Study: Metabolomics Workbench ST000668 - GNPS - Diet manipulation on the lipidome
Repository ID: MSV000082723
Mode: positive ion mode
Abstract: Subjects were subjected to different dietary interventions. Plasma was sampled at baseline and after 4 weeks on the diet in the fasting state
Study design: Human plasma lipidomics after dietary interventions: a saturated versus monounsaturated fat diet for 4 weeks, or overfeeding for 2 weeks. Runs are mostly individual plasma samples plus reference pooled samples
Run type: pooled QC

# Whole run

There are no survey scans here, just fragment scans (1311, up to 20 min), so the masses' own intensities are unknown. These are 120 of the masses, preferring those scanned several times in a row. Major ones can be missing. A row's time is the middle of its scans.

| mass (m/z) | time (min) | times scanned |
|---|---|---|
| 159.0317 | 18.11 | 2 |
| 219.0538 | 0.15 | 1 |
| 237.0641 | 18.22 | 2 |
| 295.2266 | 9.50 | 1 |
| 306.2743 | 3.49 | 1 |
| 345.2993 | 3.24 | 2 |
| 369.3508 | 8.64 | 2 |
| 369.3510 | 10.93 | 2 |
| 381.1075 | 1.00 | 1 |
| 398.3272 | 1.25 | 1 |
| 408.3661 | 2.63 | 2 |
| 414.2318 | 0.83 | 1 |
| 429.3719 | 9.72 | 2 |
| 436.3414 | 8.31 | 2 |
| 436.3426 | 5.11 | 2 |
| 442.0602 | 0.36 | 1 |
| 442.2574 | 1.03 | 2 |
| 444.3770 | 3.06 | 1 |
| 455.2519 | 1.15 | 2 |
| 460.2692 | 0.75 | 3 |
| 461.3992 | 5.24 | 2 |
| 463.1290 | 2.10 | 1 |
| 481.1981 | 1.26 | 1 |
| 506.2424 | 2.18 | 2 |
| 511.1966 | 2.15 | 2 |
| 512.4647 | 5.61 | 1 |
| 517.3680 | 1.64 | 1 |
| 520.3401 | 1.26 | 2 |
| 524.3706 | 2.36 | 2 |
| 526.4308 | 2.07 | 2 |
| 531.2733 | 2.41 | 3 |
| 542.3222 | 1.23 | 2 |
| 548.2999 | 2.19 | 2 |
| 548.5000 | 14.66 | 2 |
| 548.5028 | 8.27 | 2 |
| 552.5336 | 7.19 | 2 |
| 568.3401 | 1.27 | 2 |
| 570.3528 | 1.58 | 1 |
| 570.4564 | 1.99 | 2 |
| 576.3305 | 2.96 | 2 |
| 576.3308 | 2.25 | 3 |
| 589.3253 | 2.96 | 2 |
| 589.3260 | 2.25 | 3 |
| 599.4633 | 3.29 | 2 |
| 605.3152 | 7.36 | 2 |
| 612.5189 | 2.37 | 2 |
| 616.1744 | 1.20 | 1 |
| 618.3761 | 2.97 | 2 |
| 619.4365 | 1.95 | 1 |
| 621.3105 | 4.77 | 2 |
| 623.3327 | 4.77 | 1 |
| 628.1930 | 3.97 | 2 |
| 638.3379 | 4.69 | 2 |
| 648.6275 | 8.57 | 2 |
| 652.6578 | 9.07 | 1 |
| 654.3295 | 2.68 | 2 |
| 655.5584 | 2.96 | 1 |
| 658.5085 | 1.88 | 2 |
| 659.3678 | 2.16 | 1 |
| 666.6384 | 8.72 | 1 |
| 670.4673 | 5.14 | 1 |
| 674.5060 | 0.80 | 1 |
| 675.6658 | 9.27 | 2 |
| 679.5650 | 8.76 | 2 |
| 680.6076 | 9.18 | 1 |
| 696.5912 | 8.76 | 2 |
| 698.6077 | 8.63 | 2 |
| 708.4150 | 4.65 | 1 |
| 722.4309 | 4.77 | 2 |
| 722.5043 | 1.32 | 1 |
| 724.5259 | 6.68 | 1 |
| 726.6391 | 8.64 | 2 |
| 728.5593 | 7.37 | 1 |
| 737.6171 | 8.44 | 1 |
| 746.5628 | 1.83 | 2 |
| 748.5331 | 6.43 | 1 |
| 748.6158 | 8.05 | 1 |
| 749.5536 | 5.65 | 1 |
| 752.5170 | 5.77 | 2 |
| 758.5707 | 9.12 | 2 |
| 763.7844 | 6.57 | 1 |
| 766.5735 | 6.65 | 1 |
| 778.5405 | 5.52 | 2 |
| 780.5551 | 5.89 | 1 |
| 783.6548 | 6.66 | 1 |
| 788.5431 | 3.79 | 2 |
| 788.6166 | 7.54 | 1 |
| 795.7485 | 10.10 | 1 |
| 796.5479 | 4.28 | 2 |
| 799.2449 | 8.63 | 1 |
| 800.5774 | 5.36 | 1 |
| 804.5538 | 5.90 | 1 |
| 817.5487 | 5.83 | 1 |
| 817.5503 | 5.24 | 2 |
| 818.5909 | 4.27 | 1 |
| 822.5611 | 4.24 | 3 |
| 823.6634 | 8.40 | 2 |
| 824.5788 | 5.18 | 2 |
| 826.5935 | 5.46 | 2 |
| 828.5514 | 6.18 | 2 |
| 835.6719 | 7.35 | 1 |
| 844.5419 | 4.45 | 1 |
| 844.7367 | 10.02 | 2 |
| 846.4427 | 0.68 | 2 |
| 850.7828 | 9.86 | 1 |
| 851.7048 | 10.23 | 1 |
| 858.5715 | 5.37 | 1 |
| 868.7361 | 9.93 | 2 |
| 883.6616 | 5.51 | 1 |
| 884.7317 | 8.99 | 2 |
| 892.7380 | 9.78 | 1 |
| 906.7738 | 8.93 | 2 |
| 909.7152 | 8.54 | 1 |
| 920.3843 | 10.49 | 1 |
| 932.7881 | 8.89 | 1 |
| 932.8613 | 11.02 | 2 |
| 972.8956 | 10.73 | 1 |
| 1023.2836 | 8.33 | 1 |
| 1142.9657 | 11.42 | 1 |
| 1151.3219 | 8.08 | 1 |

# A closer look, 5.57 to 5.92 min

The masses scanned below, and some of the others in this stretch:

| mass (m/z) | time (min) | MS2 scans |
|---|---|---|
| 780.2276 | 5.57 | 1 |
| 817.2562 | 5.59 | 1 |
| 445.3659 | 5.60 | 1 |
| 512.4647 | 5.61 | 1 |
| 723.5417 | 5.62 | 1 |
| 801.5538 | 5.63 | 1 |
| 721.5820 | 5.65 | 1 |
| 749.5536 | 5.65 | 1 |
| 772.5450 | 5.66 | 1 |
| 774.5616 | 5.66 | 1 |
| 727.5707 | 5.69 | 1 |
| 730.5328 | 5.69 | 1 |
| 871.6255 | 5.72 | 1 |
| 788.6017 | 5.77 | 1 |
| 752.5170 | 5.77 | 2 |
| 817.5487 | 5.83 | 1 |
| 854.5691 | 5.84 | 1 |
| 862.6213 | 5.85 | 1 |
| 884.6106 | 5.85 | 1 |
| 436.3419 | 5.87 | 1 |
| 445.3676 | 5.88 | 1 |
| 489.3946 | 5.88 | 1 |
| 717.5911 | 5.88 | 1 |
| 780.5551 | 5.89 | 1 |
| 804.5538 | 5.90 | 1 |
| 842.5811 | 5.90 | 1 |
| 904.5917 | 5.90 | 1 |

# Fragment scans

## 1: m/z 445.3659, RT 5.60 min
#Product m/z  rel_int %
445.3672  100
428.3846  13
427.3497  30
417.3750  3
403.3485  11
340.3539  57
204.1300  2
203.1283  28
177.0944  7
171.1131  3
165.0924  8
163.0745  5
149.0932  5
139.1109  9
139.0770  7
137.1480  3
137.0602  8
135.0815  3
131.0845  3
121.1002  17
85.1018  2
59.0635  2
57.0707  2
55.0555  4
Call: Best ion formula, uncertain: C29H49O3+. This spectrum alone may not be enough to confirm it.

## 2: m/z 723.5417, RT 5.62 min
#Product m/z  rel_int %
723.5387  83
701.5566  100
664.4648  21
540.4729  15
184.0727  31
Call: Ion formula C39H77N2NaO6P+; adduct and structure open.

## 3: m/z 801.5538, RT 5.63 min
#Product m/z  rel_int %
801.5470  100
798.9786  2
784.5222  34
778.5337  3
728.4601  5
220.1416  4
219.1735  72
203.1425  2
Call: [M+NH4]+ of C48H69N3O6; best candidate, uncertain: Irganox 3114, CC(C)(C)c1cc(Cn2c(=O)n(Cc3cc(C(C)(C)C)c(O)c(C(C)(C)C)c3)c(=O)n(Cc3cc(C(C)(C)C)c(O)c(C(C)(C)C)c3)c2=O)cc(C(C)(C)C)c1O.
Ranked candidates for C48H69N3O6 [M+NH4]+:
- Irganox 3114, CC(C)(C)c1cc(Cn2c(=O)n(Cc3cc(C(C)(C)C)c(O)c(C(C)(C)C)c3)c(=O)n(Cc3cc(C(C)(C)C)c(O)c(C(C)(C)C)c3)c2=O)cc(C(C)(C)C)c1O: 66%
- not listed: 34%
Peak formulas, by exact mass:
- 801.5470 = precursor
- 784.5222 = C48H70N3O6+ (loss of NH3)
- 728.4601 = C44H62N3O6+ (loss of C4H11N)
- 219.1735 = C15H23O+

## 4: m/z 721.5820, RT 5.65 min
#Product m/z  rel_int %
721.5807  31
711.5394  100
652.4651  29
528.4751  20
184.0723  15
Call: Best ion formula, uncertain: C39H82N2O7P+. This scan alone may not settle the call. Much of the strong signal is not assigned to this ion.

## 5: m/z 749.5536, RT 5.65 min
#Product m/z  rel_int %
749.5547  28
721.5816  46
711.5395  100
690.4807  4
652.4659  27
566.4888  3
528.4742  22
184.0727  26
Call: C41H79N2NaO6P+; most likely C41H79N2O6P as [M+Na]+. No structure assigned. This scan alone may not settle the call.

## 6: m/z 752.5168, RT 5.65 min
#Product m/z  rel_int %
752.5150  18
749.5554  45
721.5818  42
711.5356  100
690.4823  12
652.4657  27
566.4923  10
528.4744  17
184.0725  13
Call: Ion formula C40H76NNaO8P+; adduct and structure open. Another ion of the same compound would help confirm this. Much of the strong signal is not assigned to this ion.

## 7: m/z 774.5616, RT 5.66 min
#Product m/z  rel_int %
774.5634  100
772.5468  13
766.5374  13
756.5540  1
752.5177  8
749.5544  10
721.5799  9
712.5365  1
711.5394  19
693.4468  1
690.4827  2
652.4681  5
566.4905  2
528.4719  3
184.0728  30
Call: Best ion formula, uncertain: C42H81NO9P+. This scan alone may not settle the call.

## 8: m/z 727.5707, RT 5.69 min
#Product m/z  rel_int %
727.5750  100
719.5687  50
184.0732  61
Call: Comes out with scan 5, and the two masses fit one molecule, C41H79N2O6P, as [M+Na]+ there and [M+H]+ here. So this ion is probably C41H80N2O6P+.
Peak formulas, by exact mass:
- 727.5750 = precursor
- 184.0732 = C5H15NO4P+

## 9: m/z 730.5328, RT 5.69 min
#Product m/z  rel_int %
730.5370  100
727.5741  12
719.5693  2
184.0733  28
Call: C40H77NO8P+; most likely C40H76NO8P as [M+H]+. No structure assigned.
Peak formulas, by exact mass:
- 730.5370 = precursor
- 184.0733 = C5H15NO4P+

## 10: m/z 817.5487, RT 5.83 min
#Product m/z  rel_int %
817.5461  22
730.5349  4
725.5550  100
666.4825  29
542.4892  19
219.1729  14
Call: Best ion formula, uncertain: C48H73N4O7+. This scan alone may not settle the call.

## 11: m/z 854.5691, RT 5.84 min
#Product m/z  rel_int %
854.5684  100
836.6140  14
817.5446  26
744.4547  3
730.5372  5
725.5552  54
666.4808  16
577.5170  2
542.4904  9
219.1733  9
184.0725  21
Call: Best ion formula, uncertain: C50H81NO8P+.

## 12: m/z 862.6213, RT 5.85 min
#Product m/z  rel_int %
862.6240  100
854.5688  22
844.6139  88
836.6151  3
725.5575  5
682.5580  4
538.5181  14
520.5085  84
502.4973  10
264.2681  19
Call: Ion formula C46H88NO13+; adduct and structure open. Class: Sphingolipids.
Peak formulas, by exact mass:
- 862.6240 = precursor
- 844.6139 = C46H86NO12+ (loss of H2O)
- 682.5580 = C40H76NO7+
- 538.5181 = C34H68NO3+
- 520.5085 = C34H66NO2+
- 502.4973 = C34H64NO+
- 264.2681 = C18H34N+

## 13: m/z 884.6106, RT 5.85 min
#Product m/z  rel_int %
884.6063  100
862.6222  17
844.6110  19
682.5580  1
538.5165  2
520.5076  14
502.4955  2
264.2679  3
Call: Best ion formula, uncertain: C46H87NNaO13+.
Peak formulas, by exact mass:
- 884.6063 = precursor
- 538.5165 = C34H68NO3+
- 264.2679 = C18H34N+

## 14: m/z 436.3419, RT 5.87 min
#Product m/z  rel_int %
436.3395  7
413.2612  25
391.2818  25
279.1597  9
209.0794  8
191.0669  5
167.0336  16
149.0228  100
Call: Best ion formula, uncertain: C26H46NO4+. This spectrum alone may not be enough to confirm it.
Peak formulas, by exact mass:
- 436.3395 = precursor
- 391.2818 = C24H39O4+ (loss of C2H7N)
- 279.1597 = C16H23O4+
- 209.0794 = C11H13O4+
- 167.0336 = C8H7O4+
- 149.0228 = C8H5O3+

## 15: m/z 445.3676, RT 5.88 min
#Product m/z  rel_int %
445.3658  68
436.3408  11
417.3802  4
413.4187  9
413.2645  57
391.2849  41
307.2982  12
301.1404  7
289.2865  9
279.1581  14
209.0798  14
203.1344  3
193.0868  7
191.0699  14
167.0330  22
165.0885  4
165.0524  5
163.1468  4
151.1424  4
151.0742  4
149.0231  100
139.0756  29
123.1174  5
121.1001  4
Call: Ion formula C29H49O3+; adduct and structure open. This scan alone may not settle the call.

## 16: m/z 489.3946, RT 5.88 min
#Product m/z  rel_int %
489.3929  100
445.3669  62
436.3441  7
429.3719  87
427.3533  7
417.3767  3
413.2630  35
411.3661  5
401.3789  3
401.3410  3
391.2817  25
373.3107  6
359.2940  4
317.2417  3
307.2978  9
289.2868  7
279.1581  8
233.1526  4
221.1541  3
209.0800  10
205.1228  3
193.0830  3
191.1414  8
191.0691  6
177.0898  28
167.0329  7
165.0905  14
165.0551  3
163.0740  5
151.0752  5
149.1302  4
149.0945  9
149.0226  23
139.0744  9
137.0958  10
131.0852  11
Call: Ion formula C31H53O4+; adduct and structure open.
Peak formulas, by exact mass:
- 489.3929 = precursor
- 445.3669 = C29H49O3+ (loss of C2H4O)
- 429.3719 = C29H49O2+ (loss of C2H4O2)
- 427.3533 = C29H47O2+ (loss of C2H6O2)
- 391.2817 = C24H39O4+ (loss of C7H14)
- 373.3107 = C25H41O2+
- 359.2940 = C24H39O2+
- 307.2978 = C21H39O+
- 289.2868 = C21H37+
- 279.1581 = C16H23O4+
- 233.1526 = C15H21O2+
- 209.0800 = C11H13O4+
- 191.1414 = C13H19O+
- 191.0691 = C11H11O3+
- 177.0898 = C11H13O2+
- 167.0329 = C8H7O4+
- 165.0905 = C10H13O2+
- 163.0740 = C10H11O2+
- 151.0752 = C9H11O2+
- 149.0226 = C8H5O3+
- 139.0744 = C8H11O2+
- 137.0958 = C9H13O+
- 131.0852 = C10H11+

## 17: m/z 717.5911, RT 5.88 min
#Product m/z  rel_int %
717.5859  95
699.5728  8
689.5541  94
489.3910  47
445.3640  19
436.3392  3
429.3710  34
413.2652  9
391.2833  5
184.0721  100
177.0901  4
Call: Level 3: SM 35:1;O2 | C40H81N2O6P | [M+H]+.
Peak formulas, by exact mass:
- 717.5859 = precursor
- 689.5541 = C38H78N2O6P+ (loss of C2H4)
- 184.0721 = C5H15NO4P+

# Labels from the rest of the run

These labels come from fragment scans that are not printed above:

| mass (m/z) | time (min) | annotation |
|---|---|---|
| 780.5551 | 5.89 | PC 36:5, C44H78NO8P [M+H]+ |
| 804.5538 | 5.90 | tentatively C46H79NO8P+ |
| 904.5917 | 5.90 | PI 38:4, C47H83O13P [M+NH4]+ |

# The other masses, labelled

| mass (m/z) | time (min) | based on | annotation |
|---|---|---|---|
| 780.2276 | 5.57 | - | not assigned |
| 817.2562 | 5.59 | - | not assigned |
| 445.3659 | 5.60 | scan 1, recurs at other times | tentatively C29H49O3+ (perhaps background, or a peak's tail) |
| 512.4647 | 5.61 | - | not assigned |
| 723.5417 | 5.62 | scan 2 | probably C39H77N2NaO6P+ |
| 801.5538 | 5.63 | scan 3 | tentatively Irganox 3114, C48H69N3O6 [M+NH4]+, usually a lab contaminant |
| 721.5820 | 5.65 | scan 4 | tentatively C39H82N2O7P+ (the spectrum may be mixed) |
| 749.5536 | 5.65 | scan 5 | probably C41H79N2O6P [M+Na]+ |
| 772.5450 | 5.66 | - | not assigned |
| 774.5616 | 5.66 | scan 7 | tentatively C42H81NO9P+ |
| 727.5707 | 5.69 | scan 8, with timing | probably [M+H]+ of the molecule that gives 749.5536 (C41H79N2O6P) |
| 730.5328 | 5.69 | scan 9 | probably C40H76NO8P [M+H]+ |
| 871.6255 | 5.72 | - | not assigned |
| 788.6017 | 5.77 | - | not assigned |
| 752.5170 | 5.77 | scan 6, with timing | probably [M+Na]+ of the molecule that gives 730.5328 (C40H76NO8P) |
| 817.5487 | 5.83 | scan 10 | tentatively C48H73N4O7+ |
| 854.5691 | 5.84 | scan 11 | tentatively C50H81NO8P+ |
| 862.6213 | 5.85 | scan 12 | C46H88NO13+ |
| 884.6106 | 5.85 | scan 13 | tentatively C46H87NNaO13+ |
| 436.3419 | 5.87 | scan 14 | tentatively C26H46NO4+ |
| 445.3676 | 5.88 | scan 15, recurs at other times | probably C29H49O3+ (perhaps background, or a peak's tail) |
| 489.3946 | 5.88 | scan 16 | C31H53O4+ |
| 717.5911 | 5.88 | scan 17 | SM 35:1;O2, C40H81N2O6P [M+H]+ |
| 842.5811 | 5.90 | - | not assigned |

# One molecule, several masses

- At 5.65 min, 2 masses probably come from one molecule, C41H79N2O6P: 749.5536 [M+Na]+ and 727.5707 [M+H]+.
- At 5.69 min, 2 masses probably come from one molecule, C40H76NO8P: 730.5328 [M+H]+ and 752.5170 [M+Na]+.